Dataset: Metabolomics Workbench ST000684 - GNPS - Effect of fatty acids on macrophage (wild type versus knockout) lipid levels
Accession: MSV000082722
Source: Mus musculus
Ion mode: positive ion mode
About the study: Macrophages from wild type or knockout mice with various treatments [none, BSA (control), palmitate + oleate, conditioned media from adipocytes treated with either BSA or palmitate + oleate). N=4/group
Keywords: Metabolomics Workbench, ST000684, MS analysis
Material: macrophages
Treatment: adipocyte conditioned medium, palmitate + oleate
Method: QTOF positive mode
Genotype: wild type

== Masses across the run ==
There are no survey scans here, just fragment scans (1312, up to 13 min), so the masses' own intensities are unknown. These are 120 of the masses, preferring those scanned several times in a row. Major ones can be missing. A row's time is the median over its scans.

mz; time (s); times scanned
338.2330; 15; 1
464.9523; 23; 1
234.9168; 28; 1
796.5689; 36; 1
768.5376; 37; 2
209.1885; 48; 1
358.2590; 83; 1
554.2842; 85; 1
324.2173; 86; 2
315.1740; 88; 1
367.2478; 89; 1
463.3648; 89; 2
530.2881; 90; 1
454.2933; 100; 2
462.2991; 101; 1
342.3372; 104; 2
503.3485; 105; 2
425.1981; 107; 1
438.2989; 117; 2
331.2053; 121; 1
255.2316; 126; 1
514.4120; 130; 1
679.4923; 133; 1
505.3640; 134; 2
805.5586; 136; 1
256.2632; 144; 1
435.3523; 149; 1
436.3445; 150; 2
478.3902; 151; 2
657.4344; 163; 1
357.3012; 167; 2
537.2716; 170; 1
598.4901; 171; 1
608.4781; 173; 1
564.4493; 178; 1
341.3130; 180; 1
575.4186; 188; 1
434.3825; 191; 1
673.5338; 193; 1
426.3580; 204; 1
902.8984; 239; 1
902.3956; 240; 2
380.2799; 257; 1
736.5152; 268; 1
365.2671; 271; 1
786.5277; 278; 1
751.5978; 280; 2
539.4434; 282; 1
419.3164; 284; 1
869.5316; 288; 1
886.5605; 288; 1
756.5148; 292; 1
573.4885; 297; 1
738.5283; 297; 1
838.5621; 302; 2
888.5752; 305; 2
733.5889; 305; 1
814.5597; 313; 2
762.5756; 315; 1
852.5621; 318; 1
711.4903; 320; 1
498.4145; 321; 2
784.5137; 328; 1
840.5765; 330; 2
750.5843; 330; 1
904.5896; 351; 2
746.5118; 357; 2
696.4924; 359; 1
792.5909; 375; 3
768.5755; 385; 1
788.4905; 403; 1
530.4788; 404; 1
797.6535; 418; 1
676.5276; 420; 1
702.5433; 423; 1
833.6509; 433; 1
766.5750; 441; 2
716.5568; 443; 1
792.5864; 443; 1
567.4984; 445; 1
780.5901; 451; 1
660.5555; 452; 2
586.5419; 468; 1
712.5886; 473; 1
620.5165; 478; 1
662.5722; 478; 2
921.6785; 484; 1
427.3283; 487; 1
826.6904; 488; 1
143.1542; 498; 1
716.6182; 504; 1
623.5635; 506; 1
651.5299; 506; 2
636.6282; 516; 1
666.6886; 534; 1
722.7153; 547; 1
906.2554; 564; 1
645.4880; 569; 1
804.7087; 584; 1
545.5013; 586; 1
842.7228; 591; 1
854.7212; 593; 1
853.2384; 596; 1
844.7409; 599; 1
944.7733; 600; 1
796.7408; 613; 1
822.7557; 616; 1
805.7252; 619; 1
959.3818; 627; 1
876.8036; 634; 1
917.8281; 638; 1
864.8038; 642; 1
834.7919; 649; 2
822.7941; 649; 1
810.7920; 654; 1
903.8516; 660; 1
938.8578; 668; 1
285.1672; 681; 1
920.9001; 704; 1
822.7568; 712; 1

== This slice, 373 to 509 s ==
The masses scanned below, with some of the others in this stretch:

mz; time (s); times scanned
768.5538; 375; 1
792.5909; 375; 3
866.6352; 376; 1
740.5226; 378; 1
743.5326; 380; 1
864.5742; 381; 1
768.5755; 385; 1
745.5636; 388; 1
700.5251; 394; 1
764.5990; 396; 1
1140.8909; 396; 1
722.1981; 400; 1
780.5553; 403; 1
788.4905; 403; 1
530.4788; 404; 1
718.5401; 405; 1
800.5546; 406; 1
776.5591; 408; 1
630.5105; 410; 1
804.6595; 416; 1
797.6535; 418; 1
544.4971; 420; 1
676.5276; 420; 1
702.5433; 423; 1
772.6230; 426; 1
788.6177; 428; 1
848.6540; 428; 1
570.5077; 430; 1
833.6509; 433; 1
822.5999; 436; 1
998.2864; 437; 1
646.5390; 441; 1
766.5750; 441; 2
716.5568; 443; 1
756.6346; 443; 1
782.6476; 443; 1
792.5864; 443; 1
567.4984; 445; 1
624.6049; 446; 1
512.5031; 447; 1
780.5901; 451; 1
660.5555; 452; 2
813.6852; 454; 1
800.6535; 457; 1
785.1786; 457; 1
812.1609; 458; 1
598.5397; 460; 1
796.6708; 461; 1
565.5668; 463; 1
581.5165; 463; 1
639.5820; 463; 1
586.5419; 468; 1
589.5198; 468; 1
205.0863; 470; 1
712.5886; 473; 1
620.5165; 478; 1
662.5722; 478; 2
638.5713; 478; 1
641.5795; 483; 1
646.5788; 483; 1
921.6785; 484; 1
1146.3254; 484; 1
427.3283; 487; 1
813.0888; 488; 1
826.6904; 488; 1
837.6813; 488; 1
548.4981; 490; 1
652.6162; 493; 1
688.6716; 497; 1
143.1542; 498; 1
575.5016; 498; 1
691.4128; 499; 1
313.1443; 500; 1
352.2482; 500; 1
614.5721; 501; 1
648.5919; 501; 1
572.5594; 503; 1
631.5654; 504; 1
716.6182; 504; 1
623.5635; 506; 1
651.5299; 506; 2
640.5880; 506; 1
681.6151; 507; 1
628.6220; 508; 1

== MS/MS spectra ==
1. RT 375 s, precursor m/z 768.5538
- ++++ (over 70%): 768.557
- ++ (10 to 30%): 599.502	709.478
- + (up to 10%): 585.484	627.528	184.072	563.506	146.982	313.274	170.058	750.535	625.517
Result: Composition C41H80NNaO8P+; not identified further. (p = 0.91). Likely class: Glycerophospholipids.
Peak assignments:
  m/z 146.982 C2H5NaO4P+
  m/z 313.274 C19H37O3+
  m/z 709.478 C38H71NaO8P+
  m/z 768.557 C41H80NNaO8P+ precursor

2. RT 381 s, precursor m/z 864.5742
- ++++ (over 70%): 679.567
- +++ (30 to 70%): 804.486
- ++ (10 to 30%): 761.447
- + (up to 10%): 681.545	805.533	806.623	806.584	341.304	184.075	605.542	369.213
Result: Fragments are those of a phosphatidylserine. Mass fits PS 42:6, C48H82NO10P, as [M+H]+.
Peak assignments:
  m/z 341.304 C21H41O3+
  m/z 805.533 C46H78O9P+

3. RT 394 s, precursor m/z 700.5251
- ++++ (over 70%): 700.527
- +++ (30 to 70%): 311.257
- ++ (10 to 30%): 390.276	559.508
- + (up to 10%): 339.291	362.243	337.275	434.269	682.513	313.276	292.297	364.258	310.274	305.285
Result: C39H75NO7P+; most likely C39H74NO7P as [M+H]+. No structure assigned. (p = 0.95). Likely class: Glycerophospholipids.
Peak assignments:
  m/z 311.257 C19H35O3+
  m/z 337.275 C21H37O3+
  m/z 339.291 C21H39O3+
  m/z 362.243 C18H37NO4P+
  m/z 390.276 C20H41NO4P+
  m/z 434.269 C21H41NO6P+
  m/z 559.508 C37H67O3+
  m/z 682.513 C39H73NO6P+
  m/z 700.527 C39H75NO7P+ precursor

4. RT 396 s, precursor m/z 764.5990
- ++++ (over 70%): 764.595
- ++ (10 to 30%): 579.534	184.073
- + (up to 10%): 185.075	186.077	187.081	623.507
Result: Ion formula probably C43H84NNaO6P+. This ion alone may not settle the call.

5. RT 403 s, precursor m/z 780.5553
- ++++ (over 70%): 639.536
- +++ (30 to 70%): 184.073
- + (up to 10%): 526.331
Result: Composition C44H79NO8P+; not identified further. (p = 1.00). Likely class: Glycerophospholipids.
Peak assignments:
  m/z 184.073 C5H15NO4P+
  m/z 639.536 C42H71O4+

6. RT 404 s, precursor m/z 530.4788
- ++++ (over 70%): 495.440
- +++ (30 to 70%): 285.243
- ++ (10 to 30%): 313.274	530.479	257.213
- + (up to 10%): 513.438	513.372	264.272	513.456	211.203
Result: Lipid: DG 28:0 (C31H60O5, [M+NH4]+). Only the total of carbons and double bonds is known.
Peak assignments:
  m/z 257.213 C18H27N+•
  m/z 285.243 C17H33O3+
  m/z 313.274 C19H37O3+
  m/z 495.440 C31H59O4+
  m/z 530.479 C31H64NO5+ precursor

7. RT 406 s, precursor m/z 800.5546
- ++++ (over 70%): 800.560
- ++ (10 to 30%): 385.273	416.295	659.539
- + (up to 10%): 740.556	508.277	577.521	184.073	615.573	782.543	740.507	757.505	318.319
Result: Composition C47H79NO7P+; not identified further. (p = 0.99). Likely class: Glycerophospholipids.
Peak assignments:
  m/z 184.073 C5H15NO4P+
  m/z 416.295 C29H38NO+
  m/z 577.521 C37H69O4+
  m/z 615.573 C41H75O3+
  m/z 659.539 C45H71O3+
  m/z 782.543 C47H77NO6P+
  m/z 800.560 C47H79NO7P+ precursor

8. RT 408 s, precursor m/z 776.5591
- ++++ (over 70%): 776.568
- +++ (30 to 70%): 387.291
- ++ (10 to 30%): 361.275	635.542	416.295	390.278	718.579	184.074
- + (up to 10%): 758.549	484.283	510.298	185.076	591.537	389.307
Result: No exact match. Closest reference: PE O-38:6 ([M+H]+ 750.5432), shifted by +26.0157 (+C2H2). Formula C45H78NO7P, [M+H]+. Treat the relationship as a lead only.
Peak assignments:
  m/z 184.074 C5H15NO4P+
  m/z 361.275 C23H37O3+
  m/z 387.291 C25H39O3+
  m/z 510.298 C27H45NO6P+
  m/z 635.542 C43H71O3+
  m/z 758.549 C45H77NO6P+

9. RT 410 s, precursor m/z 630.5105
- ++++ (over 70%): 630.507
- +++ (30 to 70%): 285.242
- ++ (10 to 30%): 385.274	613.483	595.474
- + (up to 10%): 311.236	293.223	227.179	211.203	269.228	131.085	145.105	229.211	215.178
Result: Level 3: DG 14:0_22:6 | C39H64O5 | [M+NH4]+. Double-bond positions are not determined.
Peak assignments:
  m/z 285.242 C17H33O3+
  m/z 311.236 C22H31O+
  m/z 385.274 C25H37O3+
  m/z 595.474 C39H63O4+
  m/z 613.483 C39H65O5+
  m/z 630.507 C39H68NO5+ precursor

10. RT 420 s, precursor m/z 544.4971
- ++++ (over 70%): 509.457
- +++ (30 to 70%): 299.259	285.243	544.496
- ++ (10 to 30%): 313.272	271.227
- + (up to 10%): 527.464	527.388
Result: diacylglycerol; DG 14:0_15:0; C32H62O5; [M+NH4]+. The spectrum gives chain length, not branching or attachment site.
Peak assignments:
  m/z 271.227 C16H31O3+
  m/z 285.243 C17H33O3+
  m/z 299.259 C18H35O3+
  m/z 313.272 C19H37O3+
  m/z 509.457 C32H61O4+
  m/z 527.464 C32H63O5+
  m/z 544.496 C32H66NO5+ precursor

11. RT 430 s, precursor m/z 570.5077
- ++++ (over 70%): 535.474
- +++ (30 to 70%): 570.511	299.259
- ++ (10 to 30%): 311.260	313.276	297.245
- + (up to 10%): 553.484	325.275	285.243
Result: Composition C34H68NO5+; not identified further. (p = 1.00). Likely class: Glycerolipids.
Peak assignments:
  m/z 297.245 C21H31N+•
  m/z 299.259 C18H35O3+
  m/z 311.260 C19H35O3+
  m/z 313.276 C22H35N+•
  m/z 535.474 C34H63O4+
  m/z 553.484 C34H65O5+
  m/z 570.511 C34H68NO5+ precursor

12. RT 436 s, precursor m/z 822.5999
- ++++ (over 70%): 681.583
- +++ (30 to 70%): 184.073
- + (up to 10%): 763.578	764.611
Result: Composition C47H85NO8P+; not identified further. (p = 0.92). Likely class: Glycerophospholipids.
Peak assignments:
  m/z 184.073 C5H15NO4P+
  m/z 681.583 C45H77O4+

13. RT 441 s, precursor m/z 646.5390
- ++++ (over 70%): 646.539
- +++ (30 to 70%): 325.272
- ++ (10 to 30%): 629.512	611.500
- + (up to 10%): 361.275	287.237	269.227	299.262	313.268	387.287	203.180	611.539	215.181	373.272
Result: Lipid: DG 17:1_20:4 (C40H68O5, [M+NH4]+).
Peak assignments:
  m/z 203.180 C15H23+
  m/z 269.227 C20H29+
  m/z 287.237 C20H31O+
  m/z 299.262 C21H33N+•
  m/z 325.272 C20H37O3+
  m/z 361.275 C23H37O3+
  m/z 387.287 C25H39O3+
  m/z 611.500 C40H67O4+
  m/z 629.512 C40H69O5+
  m/z 646.539 C40H72NO5+ precursor

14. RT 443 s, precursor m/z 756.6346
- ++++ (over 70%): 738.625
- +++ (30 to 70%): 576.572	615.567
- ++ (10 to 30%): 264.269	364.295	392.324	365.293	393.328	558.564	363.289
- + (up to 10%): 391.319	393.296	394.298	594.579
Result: [M+H]+ of HexCer 38:1;O2, C44H85NO8. (p = 0.97).
Peak assignments:
  m/z 264.269 C18H34N+
  m/z 363.289 C23H39O3+
  m/z 364.295 C23H40O3+•
  m/z 365.293 C22H39NO3+•
  m/z 391.319 C25H43O3+
  m/z 558.564 C38H72NO+
  m/z 576.572 C38H74NO2+
  m/z 615.567 C41H75O3+
  m/z 738.625 C44H84NO7+

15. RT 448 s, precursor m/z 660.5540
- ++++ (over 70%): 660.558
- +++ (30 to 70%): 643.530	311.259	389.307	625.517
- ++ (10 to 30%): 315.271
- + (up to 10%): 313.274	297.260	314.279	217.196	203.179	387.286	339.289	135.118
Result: [M+NH4]+ of DG 16:1_22:4, C41H70O5 (rule-based lipid annotation).
Peak assignments:
  m/z 311.259 C19H35O3+
  m/z 313.274 C19H37O3+
  m/z 389.307 C25H41O3+
  m/z 625.517 C41H69O4+
  m/z 643.530 C41H71O5+
  m/z 660.558 C41H74NO5+ precursor

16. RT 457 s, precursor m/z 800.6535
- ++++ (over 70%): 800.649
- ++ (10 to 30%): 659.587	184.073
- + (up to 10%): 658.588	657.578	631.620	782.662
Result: Level 3: PC O-38:2 | C46H90NO7P | [M+H]+.
Peak assignments:
  m/z 184.073 C5H15NO4P+
  m/z 658.588 C39H81NO4P+
  m/z 800.649 C46H91NO7P+ precursor

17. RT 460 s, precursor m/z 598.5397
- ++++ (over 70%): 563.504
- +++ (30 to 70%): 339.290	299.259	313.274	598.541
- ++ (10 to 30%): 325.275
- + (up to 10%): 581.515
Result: diacylglycerol; DG 33:1; C36H68O5; [M+NH4]+. Sum composition; the individual chains are not resolved.
Peak assignments:
  m/z 299.259 C18H35O3+
  m/z 313.274 C19H37O3+
  m/z 325.275 C20H37O3+
  m/z 339.290 C21H39O3+
  m/z 563.504 C36H67O4+
  m/z 581.515 C36H69O5+
  m/z 598.541 C36H72NO5+ precursor

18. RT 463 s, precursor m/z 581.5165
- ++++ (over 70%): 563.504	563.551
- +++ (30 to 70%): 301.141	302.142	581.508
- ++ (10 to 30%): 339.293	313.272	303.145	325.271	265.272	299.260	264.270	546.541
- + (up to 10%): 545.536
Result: Appears at about the same time as scan 17, and the two masses fit one molecule, C36H68O5, as [M+NH4]+ there and [M+H]+ here. So this ion is probably C36H69O5+.

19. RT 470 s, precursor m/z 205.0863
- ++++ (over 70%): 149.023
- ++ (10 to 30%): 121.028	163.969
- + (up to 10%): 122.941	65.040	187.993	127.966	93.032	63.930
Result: Likely Monobutyl phthalate, CCCCOC(=O)c1ccccc1C(=O)O or a close isomer (C12H14O4, [M+H-H2O]+). (p = 0.83). Likely class: Benzene and substituted derivatives.
Structure candidates for C12H14O4 [M+H-H2O]+, most likely first:
  Monobutyl phthalate, CCCCOC(=O)c1ccccc1C(=O)O (0.39)
  not listed (0.61)
Peak assignments:
  m/z 121.028 C7H5O2+
  m/z 149.023 C8H5O3+

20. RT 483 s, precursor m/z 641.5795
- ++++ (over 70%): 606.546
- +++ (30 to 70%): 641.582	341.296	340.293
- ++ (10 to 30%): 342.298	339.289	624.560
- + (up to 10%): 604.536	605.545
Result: Ion formula probably C38H77N2O5+. This ion alone may not settle the call. (p = 0.62).
Peak assignments:
  m/z 339.289 C21H39O3+
  m/z 341.296 C23H37N2+
  m/z 342.298 C20H40NO3+
  m/z 606.546 C38H72NO4+
  m/z 624.560 C38H74NO5+
  m/z 641.582 C38H77N2O5+ precursor

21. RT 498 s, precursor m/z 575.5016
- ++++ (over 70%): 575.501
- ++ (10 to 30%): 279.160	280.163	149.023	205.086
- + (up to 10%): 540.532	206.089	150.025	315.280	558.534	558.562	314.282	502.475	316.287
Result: Composition C35H68NaO4+; not identified further. This ion alone may not settle the call.

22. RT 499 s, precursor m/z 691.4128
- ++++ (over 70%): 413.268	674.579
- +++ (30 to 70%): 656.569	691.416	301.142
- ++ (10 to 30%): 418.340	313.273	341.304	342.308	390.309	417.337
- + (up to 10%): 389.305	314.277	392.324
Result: C40H60NaO8+; most likely C40H60O8 as [M+Na]+. No structure assigned. (p = 0.72).
Structure candidates for C40H60O8 [M+Na]+, most likely first:
  CCC(C)C(=O)c1c(O)c(CC=C(C)C)c(O)c(C(CCCCC(C)C)c2c(O)c(CC=C(C)C)c(O)c(C(O)C(C)CC)c2O)c1O (in silico) (0.18)
  not listed (0.82)
Peak assignments:
  m/z 313.273 C19H37O3+
  m/z 341.304 C21H41O3+
  m/z 417.337 C27H45O3+
  m/z 691.416 C40H60NaO8+ precursor

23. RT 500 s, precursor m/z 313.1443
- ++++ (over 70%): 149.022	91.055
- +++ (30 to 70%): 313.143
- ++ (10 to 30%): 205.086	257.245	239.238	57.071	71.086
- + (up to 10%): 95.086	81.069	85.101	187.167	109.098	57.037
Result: Composition C19H21O4+; not identified further. A better scan would help confirm this.

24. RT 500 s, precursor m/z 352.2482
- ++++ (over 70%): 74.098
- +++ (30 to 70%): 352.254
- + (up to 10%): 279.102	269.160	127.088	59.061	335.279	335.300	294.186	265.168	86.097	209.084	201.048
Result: Composition C20H34NO4+; not identified further. A better scan would help confirm this.

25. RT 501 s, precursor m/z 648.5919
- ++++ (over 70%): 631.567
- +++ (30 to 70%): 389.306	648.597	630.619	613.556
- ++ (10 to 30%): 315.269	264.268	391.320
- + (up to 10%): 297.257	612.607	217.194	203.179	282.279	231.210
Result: Ion formula probably C41H78NO4+.
Peak assignments:
  m/z 264.268 C18H34N+
  m/z 297.257 C22H33+
  m/z 315.269 C22H35O+
  m/z 391.320 C25H43O3+
  m/z 613.556 C41H73O3+
  m/z 631.567 C41H75O4+
  m/z 648.597 C41H78NO4+ precursor

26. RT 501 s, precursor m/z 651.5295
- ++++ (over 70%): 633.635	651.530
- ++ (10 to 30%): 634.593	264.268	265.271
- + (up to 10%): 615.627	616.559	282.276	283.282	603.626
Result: Ion formula probably C41H72NaO4+. This ion alone may not settle the call. Much of the strong signal is not assigned to this ion.

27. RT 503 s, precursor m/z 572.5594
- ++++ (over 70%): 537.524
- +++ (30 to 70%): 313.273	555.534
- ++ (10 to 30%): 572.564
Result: Ion formula probably C35H74NO4+.
Peak assignments:
  m/z 313.273 C19H37O3+
  m/z 537.524 C35H69O3+
  m/z 555.534 C35H71O4+
  m/z 572.564 C35H74NO4+ precursor

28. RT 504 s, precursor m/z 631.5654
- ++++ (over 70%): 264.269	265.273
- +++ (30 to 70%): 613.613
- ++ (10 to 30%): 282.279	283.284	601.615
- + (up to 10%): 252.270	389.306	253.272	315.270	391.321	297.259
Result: Composition C41H75O4+; not identified further. This ion alone may not settle the call.

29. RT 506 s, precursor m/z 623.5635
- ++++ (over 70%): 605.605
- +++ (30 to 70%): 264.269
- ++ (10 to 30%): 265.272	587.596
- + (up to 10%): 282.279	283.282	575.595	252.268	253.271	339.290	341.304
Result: Ion formula probably C39H75O5+. Much of the strong signal is not assigned to this ion.

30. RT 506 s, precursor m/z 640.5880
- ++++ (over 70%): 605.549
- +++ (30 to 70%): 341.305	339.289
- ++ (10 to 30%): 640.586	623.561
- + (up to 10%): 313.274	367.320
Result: DG 18:0_18:1, C39H74O5, [M+NH4]+; diacylglycerol by its class-specific fragments. Chain lengths come from the fragments; sn-positions and double-bond positions are open.
Peak assignments:
  m/z 339.289 C21H39O3+
  m/z 341.305 C21H41O3+
  m/z 605.549 C39H73O4+
  m/z 623.561 C39H75O5+
  m/z 640.586 C39H78NO5+ precursor

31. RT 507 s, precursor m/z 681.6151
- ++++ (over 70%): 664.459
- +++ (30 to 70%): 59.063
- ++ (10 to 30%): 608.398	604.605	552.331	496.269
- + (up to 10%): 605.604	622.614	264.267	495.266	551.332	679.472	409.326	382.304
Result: Composition C41H81N2O5+; not identified further. This ion alone may not settle the call.

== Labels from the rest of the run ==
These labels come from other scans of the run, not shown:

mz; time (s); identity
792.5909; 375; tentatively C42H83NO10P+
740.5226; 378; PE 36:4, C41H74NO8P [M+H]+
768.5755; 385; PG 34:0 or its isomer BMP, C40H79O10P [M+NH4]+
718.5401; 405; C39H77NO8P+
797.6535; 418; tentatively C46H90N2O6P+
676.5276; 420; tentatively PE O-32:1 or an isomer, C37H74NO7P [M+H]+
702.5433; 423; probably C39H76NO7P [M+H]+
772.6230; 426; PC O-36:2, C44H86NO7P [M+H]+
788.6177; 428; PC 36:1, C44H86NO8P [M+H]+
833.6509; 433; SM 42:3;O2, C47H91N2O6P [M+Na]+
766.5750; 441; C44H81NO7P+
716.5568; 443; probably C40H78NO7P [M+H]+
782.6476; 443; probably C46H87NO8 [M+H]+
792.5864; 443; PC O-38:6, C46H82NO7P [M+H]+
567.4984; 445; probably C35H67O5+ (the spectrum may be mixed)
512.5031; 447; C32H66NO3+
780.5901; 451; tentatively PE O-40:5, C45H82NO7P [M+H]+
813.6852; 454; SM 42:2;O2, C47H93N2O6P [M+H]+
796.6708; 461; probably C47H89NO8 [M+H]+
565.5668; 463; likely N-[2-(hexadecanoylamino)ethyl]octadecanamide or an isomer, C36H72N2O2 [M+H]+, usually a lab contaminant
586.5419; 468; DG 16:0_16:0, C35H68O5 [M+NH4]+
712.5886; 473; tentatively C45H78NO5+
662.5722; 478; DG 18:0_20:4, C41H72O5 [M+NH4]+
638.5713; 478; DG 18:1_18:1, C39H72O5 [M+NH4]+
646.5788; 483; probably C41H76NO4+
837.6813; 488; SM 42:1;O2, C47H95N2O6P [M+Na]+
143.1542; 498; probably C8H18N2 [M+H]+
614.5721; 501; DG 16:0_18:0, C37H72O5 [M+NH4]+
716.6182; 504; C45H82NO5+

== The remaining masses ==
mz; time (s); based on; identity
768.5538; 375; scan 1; C41H80NNaO8P+
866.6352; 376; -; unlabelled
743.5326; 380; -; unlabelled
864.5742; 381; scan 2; PS 42:6, C48H82NO10P [M+H]+
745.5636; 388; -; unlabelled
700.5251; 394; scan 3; probably C39H74NO7P [M+H]+
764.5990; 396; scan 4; tentatively C43H84NNaO6P+
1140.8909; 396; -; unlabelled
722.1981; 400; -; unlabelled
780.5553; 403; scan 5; C44H79NO8P+
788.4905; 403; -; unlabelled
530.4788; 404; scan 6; DG 28:0, C31H60O5 [M+NH4]+
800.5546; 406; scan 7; C47H79NO7P+
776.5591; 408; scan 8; probably C45H78NO7P [M+H]+
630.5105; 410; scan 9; DG 14:0_22:6, C39H64O5 [M+NH4]+
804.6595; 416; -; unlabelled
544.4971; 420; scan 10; DG 14:0_15:0, C32H62O5 [M+NH4]+
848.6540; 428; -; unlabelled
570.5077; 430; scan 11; C34H68NO5+
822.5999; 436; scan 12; C47H85NO8P+
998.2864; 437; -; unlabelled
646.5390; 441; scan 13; DG 17:1_20:4, C40H68O5 [M+NH4]+
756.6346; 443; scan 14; HexCer 38:1;O2, C44H85NO8 [M+H]+
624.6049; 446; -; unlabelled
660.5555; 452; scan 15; DG 16:1_22:4, C41H70O5 [M+NH4]+
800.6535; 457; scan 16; PC O-38:2, C46H90NO7P [M+H]+
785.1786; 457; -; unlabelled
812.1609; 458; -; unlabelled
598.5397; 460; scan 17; DG 33:1, C36H68O5 [M+NH4]+
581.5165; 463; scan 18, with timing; probably [M+H]+ of the molecule that gives 598.5397 (DG 33:1)
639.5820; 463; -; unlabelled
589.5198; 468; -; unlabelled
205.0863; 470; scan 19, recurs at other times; likely Monobutyl phthalate or an isomer, C12H14O4 [M+H-H2O]+, usually a lab contaminant (perhaps background, or a peak's tail)
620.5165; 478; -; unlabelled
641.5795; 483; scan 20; tentatively C38H77N2O5+
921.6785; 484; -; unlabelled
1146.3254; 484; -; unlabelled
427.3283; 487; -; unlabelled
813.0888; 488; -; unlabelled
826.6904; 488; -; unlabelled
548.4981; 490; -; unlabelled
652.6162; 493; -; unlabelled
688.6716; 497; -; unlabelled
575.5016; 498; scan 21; probably C35H68NaO4+
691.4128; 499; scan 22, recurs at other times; probably C40H60O8 [M+Na]+ (perhaps background, or a peak's tail)
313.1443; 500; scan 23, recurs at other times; probably C19H21O4+ (perhaps background, or a peak's tail)
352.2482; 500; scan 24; probably C20H34NO4+
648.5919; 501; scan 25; tentatively C41H78NO4+
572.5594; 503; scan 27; tentatively C35H74NO4+
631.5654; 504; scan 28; probably C41H75O4+
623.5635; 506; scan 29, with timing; probably [M+H]+ of the molecule that gives 640.5880 (DG 18:0_18:1)
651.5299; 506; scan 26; tentatively C41H72NaO4+ (the spectrum may be mixed)
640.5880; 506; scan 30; DG 18:0_18:1, C39H74O5 [M+NH4]+
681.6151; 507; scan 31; probably C41H81N2O5+
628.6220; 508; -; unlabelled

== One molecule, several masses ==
- At 460 s, 2 masses probably come from one molecule, DG 33:1 (C36H68O5): 598.5397 [M+NH4]+ and 581.5165 [M+H]+.
- At 506 s, 2 masses probably come from one molecule, DG 18:0_18:1 (C39H74O5): 640.5880 [M+NH4]+ and 623.5635 [M+H]+.